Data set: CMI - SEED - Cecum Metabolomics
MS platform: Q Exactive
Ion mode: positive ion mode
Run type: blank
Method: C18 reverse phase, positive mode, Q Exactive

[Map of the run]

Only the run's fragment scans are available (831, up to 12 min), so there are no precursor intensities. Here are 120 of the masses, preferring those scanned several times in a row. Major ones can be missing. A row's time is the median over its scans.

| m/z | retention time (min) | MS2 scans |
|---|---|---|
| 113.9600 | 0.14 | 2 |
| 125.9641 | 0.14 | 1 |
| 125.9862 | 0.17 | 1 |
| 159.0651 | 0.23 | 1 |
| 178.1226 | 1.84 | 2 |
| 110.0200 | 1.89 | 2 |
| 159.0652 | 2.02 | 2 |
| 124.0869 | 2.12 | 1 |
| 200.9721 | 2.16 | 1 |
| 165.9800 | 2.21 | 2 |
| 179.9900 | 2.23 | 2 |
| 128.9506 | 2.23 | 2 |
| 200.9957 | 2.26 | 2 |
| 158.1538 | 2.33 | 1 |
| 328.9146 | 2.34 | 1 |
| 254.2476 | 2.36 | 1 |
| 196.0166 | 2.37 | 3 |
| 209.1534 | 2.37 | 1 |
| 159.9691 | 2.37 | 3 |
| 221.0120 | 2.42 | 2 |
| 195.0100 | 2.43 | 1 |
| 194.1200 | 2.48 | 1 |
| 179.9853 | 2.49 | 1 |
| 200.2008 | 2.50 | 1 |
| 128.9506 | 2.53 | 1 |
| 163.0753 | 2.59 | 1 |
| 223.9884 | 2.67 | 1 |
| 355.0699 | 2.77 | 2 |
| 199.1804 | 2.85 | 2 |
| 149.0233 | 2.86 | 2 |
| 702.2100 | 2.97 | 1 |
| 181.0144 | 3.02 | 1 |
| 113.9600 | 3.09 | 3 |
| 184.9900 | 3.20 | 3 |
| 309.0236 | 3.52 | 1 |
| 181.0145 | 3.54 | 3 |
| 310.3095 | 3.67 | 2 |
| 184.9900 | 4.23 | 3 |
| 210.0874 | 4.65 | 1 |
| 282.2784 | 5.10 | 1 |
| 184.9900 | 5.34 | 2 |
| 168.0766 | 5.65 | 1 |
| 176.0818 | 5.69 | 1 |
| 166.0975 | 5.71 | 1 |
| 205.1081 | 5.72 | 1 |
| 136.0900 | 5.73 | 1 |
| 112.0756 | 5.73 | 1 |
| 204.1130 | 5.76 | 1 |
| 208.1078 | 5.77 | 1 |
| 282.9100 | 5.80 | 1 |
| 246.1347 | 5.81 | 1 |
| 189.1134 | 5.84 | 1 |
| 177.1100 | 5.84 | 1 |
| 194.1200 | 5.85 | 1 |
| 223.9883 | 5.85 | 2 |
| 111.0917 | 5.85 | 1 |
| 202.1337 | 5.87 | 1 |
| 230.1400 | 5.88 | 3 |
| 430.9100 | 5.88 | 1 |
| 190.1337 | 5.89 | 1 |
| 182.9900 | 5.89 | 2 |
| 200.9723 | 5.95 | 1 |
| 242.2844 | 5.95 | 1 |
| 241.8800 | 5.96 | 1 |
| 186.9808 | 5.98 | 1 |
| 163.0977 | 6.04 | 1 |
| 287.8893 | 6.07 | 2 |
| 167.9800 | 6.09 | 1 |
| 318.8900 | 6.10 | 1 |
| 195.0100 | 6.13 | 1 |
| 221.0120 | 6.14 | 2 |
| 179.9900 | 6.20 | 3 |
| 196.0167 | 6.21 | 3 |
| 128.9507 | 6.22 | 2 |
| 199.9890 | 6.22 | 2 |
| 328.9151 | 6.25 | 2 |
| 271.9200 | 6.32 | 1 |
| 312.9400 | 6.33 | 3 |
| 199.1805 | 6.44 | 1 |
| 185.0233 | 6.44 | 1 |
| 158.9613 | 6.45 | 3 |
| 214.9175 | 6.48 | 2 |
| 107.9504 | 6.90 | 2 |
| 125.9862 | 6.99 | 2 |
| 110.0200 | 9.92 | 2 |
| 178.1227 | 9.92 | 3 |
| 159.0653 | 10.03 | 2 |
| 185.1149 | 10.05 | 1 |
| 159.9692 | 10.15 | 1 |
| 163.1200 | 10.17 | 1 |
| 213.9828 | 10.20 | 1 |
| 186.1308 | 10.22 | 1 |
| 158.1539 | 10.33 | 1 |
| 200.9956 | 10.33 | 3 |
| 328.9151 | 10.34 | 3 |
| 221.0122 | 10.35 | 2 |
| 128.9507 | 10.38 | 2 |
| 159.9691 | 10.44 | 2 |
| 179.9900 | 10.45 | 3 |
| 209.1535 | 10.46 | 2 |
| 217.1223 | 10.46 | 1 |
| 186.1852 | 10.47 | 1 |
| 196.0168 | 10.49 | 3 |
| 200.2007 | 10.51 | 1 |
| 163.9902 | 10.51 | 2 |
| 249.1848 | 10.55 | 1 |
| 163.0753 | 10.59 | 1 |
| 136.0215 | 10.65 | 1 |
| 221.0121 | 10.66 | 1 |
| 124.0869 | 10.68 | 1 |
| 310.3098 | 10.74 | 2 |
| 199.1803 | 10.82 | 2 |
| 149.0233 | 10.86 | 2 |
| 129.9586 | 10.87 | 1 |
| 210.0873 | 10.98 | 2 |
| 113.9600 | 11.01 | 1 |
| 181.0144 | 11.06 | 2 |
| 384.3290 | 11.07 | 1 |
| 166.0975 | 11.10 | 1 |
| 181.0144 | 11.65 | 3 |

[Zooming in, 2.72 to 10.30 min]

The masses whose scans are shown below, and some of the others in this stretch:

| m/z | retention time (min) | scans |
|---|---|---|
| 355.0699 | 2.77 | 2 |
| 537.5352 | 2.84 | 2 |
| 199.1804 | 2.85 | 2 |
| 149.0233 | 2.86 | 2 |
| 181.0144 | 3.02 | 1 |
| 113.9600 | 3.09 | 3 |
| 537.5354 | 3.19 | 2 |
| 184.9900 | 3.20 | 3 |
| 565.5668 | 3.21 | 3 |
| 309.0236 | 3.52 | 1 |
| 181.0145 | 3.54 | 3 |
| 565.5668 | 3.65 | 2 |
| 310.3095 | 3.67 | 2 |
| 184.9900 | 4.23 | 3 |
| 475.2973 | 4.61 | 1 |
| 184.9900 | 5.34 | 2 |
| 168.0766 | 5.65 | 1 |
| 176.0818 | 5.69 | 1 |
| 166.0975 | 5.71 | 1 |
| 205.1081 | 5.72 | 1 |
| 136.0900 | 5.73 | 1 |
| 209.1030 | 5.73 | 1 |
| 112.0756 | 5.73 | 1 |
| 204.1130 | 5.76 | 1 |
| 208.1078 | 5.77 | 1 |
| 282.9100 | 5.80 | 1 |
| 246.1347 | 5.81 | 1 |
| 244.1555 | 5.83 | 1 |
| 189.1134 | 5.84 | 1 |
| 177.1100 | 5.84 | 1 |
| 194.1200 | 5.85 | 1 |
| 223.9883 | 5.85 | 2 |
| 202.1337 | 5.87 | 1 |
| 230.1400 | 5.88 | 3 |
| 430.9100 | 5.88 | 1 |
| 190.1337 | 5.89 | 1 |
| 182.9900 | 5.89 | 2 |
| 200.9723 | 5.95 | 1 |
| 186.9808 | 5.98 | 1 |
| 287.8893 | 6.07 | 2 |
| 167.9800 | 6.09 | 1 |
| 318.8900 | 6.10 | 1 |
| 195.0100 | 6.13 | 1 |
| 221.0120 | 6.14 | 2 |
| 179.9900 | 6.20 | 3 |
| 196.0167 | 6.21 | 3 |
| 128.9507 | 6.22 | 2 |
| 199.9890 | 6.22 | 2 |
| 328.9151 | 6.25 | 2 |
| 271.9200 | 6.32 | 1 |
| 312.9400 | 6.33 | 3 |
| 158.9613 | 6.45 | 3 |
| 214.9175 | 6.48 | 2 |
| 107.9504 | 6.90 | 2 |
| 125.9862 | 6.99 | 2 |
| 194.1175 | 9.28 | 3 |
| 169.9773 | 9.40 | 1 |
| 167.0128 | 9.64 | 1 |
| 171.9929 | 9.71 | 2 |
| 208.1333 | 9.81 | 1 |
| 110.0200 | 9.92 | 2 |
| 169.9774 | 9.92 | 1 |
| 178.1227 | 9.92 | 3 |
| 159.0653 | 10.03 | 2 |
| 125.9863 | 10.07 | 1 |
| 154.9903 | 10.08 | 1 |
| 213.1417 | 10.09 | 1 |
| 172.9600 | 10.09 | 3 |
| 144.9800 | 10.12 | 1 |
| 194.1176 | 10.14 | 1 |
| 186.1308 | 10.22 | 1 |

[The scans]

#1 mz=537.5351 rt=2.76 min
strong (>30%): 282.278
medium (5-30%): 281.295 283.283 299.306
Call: Likely formula C34H68N2O2 ([M+H]+, ion C34H69N2O2+). Class: Fatty Acyls.
Peak assignments: m/z 299.306 C18H39N2O+ | m/z 282.278 C18H36NO+ | m/z 281.295 C18H37N2+
Ranked candidates for C34H68N2O2 [M+H]+: N-[2-(hexadecanoylamino)ethyl]hexadecanamide, CCCCCCCCCCCCCCCC(=O)NCCNC(=O)CCCCCCCCCCCCCCC (0.58) | not listed (0.42)

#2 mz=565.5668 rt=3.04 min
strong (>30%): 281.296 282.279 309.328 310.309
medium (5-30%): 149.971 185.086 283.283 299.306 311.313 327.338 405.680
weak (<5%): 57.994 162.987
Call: Likely formula C36H72N2O2 ([M+H]+, ion C36H73N2O2+). Class: Fatty Acyls.
Peak assignments: m/z 327.338 C20H43N2O+ | m/z 310.309 C20H40NO+ | m/z 309.328 C20H41N2+ | m/z 299.306 C18H39N2O+ | m/z 282.279 C18H36NO+ | m/z 281.296 C18H37N2+
Ranked candidates for C36H72N2O2 [M+H]+: N-[2-(hexadecanoylamino)ethyl]octadecanamide, CCCCCCCCCCCCCCCCCC(=O)NCCNC(=O)CCCCCCCCCCCCCCC (0.57) | not listed (0.43)

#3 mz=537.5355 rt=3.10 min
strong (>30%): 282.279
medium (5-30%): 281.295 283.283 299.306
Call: Likely formula C34H68N2O2 ([M+H]+, ion C34H69N2O2+).
Peak assignments: m/z 299.306 C18H39N2O+ | m/z 282.279 C18H36NO+ | m/z 281.295 C18H37N2+
Ranked candidates for C34H68N2O2 [M+H]+: N-[2-(hexadecanoylamino)ethyl]hexadecanamide, CCCCCCCCCCCCCCCC(=O)NCCNC(=O)CCCCCCCCCCCCCCC (0.58) | not listed (0.42)

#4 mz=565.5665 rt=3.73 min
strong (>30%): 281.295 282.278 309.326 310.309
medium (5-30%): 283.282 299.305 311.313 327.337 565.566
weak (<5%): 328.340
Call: Likely formula C36H72N2O2 ([M+H]+, ion C36H73N2O2+). Class: Fatty Acyls.
Peak assignments: m/z 565.566 precursor | m/z 327.337 C20H43N2O+ | m/z 310.309 C20H40NO+ | m/z 309.326 C20H41N2+ | m/z 299.305 C18H39N2O+ | m/z 282.278 C18H36NO+ | m/z 281.295 C18H37N2+
Ranked candidates for C36H72N2O2 [M+H]+: N-[2-(hexadecanoylamino)ethyl]octadecanamide, CCCCCCCCCCCCCCCCCC(=O)NCCNC(=O)CCCCCCCCCCCCCCC (0.57) | not listed (0.43)

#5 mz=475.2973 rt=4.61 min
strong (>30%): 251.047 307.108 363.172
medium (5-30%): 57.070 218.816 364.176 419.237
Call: Likely formula C28H43O4P ([M+H]+, ion C28H44O4P+). Class: Organic phosphoric acids and derivatives.
Peak assignments: m/z 363.172 C20H28O4P+ | m/z 307.108 C16H20O4P+ | m/z 251.047 C12H12O4P+ | m/z 57.070 C4H9+
Ranked candidates for C28H43O4P [M+H]+: bis(2,4-ditert-butylphenyl) hydrogen phosphate, CC(C)(C)c1ccc(OP(=O)(O)Oc2ccc(C(C)(C)C)cc2C(C)(C)C)c(C(C)(C)C)c1 (0.35) | not listed (0.65)

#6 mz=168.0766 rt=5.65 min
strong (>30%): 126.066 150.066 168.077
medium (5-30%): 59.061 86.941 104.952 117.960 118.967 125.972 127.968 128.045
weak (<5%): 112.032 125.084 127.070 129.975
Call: Likely formula C7H9N3O2 ([M+H]+, ion C7H10N3O2+).
Peak assignments: m/z 168.077 precursor | m/z 150.066 C7H8N3O+ loss of H2O | m/z 128.045 C4H6N3O2+ loss of C3H4 | m/z 126.066 C5H8N3O+ loss of C2H2O | m/z 59.061 C2H7N2+
Ranked candidates for C7H9N3O2 [M+H]+: N-(6-methoxypyrimidin-4-yl)acetamide, COc1cc(NC(C)=O)ncn1 (0.12) | not listed (0.88)

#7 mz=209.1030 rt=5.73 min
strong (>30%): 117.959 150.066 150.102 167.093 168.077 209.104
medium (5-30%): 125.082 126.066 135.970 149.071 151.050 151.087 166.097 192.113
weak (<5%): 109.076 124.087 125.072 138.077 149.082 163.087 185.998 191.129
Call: Composition C9H13N4O2+; not identified further.
Peak assignments: m/z 209.104 precursor | m/z 168.077 C7H10N3O2+ loss of C2H3N | m/z 167.093 C7H11N4O+ loss of C2H2O | m/z 166.097 C8H12N3O+ loss of HNCO | m/z 151.087 C8H11N2O+ loss of CH2N2O | m/z 151.050 C7H7N2O2+ loss of C2H6N2 | m/z 150.102 C8H12N3+ loss of CHNO2 | m/z 150.066 C7H8N3O+ loss of C2H5NO | m/z 149.071 C8H9N2O+ loss of CH4N2O | m/z 126.066 C5H8N3O+ loss of C4H5NO | m/z 125.082 C5H9N4+ loss of C4H4O2

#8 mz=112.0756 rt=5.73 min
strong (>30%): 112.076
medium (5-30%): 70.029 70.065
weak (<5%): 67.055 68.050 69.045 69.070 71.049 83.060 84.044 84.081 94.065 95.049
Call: Likely formula C6H9NO ([M+H]+, ion C6H10NO+).
Peak assignments: m/z 112.076 precursor | m/z 95.049 C6H7O+ loss of NH3 | m/z 94.065 C6H8N+ loss of H2O | m/z 84.081 C5H10N+ loss of CO | m/z 84.044 C4H6NO+ loss of C2H4 | m/z 71.049 C4H7O+ loss of C2H3N | m/z 70.065 C4H8N+ loss of C2H2O | m/z 70.029 C3H4NO+ loss of C3H6 | m/z 69.070 C5H9+ loss of HNCO | m/z 68.050 C4H6N+ loss of C2H4O | m/z 67.055 C5H7+ loss of CH3NO
Ranked candidates for C6H9NO [M+H]+: N-Vinyl-2-pyrrolidone, C=CN1CCCC1=O (0.08) | 2-methyl-3,5-dihydro-2H-pyridin-4-one, CC1CC(=O)CC=N1 (0.05) | Cc1nc(C)c(C)o1 (0.04) | 4-[(E)-prop-1-enyl]azetidin-2-one, CC=CC1CC(=O)N1 (0.03) | not listed (0.80)

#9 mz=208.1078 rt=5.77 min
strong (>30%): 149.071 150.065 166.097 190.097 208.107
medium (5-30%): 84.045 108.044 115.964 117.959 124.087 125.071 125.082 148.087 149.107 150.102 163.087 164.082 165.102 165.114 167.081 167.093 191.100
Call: Likely formula C10H13N3O2 ([M+H]+, ion C10H14N3O2+).
Peak assignments: m/z 208.107 precursor | m/z 190.097 C10H12N3O+ loss of H2O | m/z 167.093 C9H13NO2+• | m/z 167.081 C8H11N2O2+ loss of C2H3N | m/z 166.097 C8H12N3O+ loss of C2H2O | m/z 165.102 C9H13N2O+ loss of HNCO | m/z 164.082 C8H10N3O+ loss of C2H4O | m/z 163.087 C9H11N2O+ loss of CH3NO | m/z 150.102 C8H12N3+ loss of C2H2O2 | m/z 150.065 C7H8N3O+ loss of C3H6O | m/z 149.107 C9H13N2+ loss of CHNO2 | m/z 149.071 C8H9N2O+ loss of C2H5NO | m/z 148.087 C8H10N3+ loss of C2H4O2 | m/z 125.071 C6H9N2O+ loss of C4H5NO | m/z 124.087 C6H10N3+ loss of C4H4O2 | m/z 108.044 C6H6NO+ | m/z 84.045 C4H6NO+

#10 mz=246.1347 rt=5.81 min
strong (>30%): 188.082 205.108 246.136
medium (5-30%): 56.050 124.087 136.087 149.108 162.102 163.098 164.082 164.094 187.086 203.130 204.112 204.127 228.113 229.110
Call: Tentative composition C12H16N5O+.
Peak assignments: m/z 246.136 precursor | m/z 205.108 C10H13N4O+ loss of C2H3N | m/z 203.130 C11H15N4+ loss of HNCO | m/z 188.082 C10H10N3O+ loss of C2H6N2 | m/z 164.094 C7H10N5+ loss of C5H6O | m/z 164.082 C8H10N3O+ loss of C4H6N2 | m/z 163.098 C8H11N4+ loss of C4H5NO | m/z 162.102 C9H12N3+ loss of C3H4N2O | m/z 149.108 C9H13N2+ loss of C3H3N3O | m/z 136.087 C7H10N3+ | m/z 124.087 C6H10N3+ | m/z 56.050 C3H6N+

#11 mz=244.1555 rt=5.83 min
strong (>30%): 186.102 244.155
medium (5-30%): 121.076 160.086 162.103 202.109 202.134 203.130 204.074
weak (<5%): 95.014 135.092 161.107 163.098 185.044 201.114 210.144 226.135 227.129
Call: Likely formula C13H17N5 ([M+H]+, ion C13H18N5+).
Peak assignments: m/z 244.155 precursor | m/z 227.129 C13H15N4+ loss of NH3 | m/z 202.134 C12H16N3+ loss of CH2N2 | m/z 202.109 C10H12N5+ loss of C3H6 | m/z 186.102 C11H12N3+ loss of C2H6N2 | m/z 163.098 C8H11N4+ loss of C5H7N | m/z 162.103 C9H12N3+ loss of C4H6N2 | m/z 161.107 C10H13N2+ loss of C3H5N3 | m/z 160.086 C9H10N3+ loss of C4H8N2 | m/z 135.092 C8H11N2+ | m/z 121.076 C7H9N2+

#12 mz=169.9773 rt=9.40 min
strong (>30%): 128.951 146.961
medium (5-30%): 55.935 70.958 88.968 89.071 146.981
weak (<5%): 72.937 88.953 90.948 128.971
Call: Likely inorganic or metal-containing ion.

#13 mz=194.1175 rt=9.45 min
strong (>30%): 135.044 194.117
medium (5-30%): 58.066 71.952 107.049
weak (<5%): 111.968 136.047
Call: [M]+ of C11H16NO2; a weak lead is (4-carboxyphenyl)methyl-trimethylazanium, C[N+](C)(C)Cc1ccc(C(=O)O)cc1 or something close to it.
Peak assignments: m/z 194.117 precursor | m/z 135.044 C8H7O2+ loss of C3H9N | m/z 107.049 C7H7O+ loss of C4H9NO | m/z 58.066 C3H8N+
Ranked candidates for C11H16NO2 [M]+: (4-carboxyphenyl)methyl-trimethylazanium, C[N+](C)(C)Cc1ccc(C(=O)O)cc1 (0.43) | (3-carboxyphenyl)methyl-trimethylazanium, C[N+](C)(C)Cc1cccc(C(=O)O)c1 (0.06) | not listed (0.51)

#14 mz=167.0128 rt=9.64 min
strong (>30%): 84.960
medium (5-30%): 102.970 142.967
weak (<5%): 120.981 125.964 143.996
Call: Likely inorganic or metal-containing ion.

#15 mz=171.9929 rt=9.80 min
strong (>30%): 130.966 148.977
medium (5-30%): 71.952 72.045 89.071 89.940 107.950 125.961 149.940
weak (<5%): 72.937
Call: Likely inorganic or metal-containing ion.

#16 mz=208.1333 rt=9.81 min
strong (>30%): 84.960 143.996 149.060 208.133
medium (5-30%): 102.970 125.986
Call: Tentative composition C12H18NO2+. Some main peaks are unassigned, so the spectrum may be mixed.

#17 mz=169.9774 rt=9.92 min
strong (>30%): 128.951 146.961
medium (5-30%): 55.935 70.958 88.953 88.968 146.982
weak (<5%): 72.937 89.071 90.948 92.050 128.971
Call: Likely inorganic or metal-containing ion.

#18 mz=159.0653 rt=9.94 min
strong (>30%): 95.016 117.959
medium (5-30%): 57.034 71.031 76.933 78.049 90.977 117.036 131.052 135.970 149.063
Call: Likely inorganic or metal-containing ion.

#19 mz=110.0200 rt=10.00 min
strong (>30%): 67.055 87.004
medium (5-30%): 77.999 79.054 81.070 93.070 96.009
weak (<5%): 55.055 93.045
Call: No formula scored well. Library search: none.

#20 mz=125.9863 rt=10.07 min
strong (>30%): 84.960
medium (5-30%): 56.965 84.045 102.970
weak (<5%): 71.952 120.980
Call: Probably not a sample metabolite as such: calcium adduct ion, CaC3H4NO2+.

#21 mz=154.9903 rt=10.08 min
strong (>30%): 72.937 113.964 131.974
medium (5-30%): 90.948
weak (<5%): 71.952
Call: Likely inorganic or metal-containing ion.

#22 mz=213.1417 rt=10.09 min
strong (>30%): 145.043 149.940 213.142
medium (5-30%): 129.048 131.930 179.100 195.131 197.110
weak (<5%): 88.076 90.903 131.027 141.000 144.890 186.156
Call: Mass differences fit H2O to 195.131. No formula scored well. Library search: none.

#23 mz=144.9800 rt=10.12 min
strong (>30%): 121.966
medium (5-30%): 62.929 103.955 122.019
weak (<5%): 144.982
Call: Likely inorganic or metal-containing ion.

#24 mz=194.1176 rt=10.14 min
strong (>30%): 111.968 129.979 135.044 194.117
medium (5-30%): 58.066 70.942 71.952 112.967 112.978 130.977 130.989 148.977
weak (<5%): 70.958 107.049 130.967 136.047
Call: Likely formula C11H16NO2 ([M]+, ion C11H16NO2+).

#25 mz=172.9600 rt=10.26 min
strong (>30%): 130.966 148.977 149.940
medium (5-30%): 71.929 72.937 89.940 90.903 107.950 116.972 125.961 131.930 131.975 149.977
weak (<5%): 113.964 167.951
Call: Likely inorganic or metal-containing ion.

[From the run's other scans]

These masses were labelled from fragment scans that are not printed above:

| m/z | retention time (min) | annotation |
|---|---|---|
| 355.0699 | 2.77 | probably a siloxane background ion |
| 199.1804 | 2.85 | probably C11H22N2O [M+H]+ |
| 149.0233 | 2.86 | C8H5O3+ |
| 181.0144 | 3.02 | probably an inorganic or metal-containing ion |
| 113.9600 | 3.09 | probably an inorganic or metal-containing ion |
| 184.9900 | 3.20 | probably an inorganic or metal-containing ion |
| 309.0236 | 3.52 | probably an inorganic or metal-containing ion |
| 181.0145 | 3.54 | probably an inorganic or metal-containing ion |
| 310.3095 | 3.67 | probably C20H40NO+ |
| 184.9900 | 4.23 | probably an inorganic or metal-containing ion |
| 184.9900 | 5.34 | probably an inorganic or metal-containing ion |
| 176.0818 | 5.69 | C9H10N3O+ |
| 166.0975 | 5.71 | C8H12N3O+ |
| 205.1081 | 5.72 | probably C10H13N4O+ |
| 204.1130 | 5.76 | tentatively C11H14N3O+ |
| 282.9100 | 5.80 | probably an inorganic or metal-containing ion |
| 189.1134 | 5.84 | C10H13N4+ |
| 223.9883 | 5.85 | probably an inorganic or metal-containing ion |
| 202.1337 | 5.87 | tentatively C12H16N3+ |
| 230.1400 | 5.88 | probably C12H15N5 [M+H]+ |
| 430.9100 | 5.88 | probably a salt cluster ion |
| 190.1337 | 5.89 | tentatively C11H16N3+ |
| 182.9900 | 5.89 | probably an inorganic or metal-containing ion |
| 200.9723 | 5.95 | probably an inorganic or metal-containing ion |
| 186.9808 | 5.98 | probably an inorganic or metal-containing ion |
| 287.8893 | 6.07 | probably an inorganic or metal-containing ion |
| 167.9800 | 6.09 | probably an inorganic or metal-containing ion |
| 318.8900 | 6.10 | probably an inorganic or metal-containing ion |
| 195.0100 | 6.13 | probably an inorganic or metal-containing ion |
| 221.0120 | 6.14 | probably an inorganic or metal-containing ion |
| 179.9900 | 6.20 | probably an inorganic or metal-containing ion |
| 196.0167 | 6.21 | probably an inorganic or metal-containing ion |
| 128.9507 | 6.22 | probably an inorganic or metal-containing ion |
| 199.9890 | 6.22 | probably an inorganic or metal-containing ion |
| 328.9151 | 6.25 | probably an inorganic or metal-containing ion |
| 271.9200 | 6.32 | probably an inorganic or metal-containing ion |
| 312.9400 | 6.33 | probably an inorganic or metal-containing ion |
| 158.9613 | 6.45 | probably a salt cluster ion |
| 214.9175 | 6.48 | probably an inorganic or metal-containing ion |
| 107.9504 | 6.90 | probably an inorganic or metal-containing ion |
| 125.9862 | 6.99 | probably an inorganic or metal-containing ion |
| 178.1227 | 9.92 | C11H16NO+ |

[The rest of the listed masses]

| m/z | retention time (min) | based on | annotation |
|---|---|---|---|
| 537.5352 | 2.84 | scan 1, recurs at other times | probably C34H68N2O2 [M+H]+ (perhaps background, or a peak's tail) |
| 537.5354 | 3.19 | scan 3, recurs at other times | probably C34H68N2O2 [M+H]+ (perhaps background, or a peak's tail) |
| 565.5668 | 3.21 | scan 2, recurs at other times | probably C36H72N2O2 [M+H]+ (perhaps background, or a peak's tail) |
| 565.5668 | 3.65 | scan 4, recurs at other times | probably C36H72N2O2 [M+H]+ (perhaps background, or a peak's tail) |
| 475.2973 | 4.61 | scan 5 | probably C28H43O4P [M+H]+ |
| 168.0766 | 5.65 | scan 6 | probably C7H9N3O2 [M+H]+ |
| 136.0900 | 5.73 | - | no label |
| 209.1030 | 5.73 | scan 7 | C9H13N4O2+ |
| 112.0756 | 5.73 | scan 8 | probably C6H9NO [M+H]+ |
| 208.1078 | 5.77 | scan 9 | probably C10H13N3O2 [M+H]+ |
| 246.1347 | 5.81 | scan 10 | tentatively C12H16N5O+ |
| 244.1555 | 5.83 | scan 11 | probably C13H17N5 [M+H]+ |
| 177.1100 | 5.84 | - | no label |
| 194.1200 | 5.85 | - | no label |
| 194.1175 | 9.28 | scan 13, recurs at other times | tentatively (4-carboxyphenyl)methyl-trimethylazanium or an isomer, C11H16NO2 [M]+, usually a lab contaminant (perhaps background, or a peak's tail) |
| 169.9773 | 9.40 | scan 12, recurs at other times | probably an inorganic or metal-containing ion (perhaps background, or a peak's tail) |
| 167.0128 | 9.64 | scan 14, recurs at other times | probably an inorganic or metal-containing ion (perhaps background, or a peak's tail) |
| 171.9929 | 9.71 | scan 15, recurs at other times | probably an inorganic or metal-containing ion (perhaps background, or a peak's tail) |
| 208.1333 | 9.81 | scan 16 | tentatively C12H18NO2+ (the spectrum may be mixed) |
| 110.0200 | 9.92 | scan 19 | no label |
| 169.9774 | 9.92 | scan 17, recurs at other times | probably an inorganic or metal-containing ion (perhaps background, or a peak's tail) |
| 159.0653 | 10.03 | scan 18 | probably an inorganic or metal-containing ion |
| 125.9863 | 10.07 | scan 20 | probably a calcium adduct ion |
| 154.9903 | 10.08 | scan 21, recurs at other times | probably an inorganic or metal-containing ion (perhaps background, or a peak's tail) |
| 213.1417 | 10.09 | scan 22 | no label |
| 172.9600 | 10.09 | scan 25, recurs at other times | probably an inorganic or metal-containing ion (perhaps background, or a peak's tail) |
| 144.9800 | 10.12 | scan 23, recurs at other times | probably an inorganic or metal-containing ion (perhaps background, or a peak's tail) |
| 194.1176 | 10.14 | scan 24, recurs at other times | probably C11H16NO2 [M]+ (perhaps background, or a peak's tail) |
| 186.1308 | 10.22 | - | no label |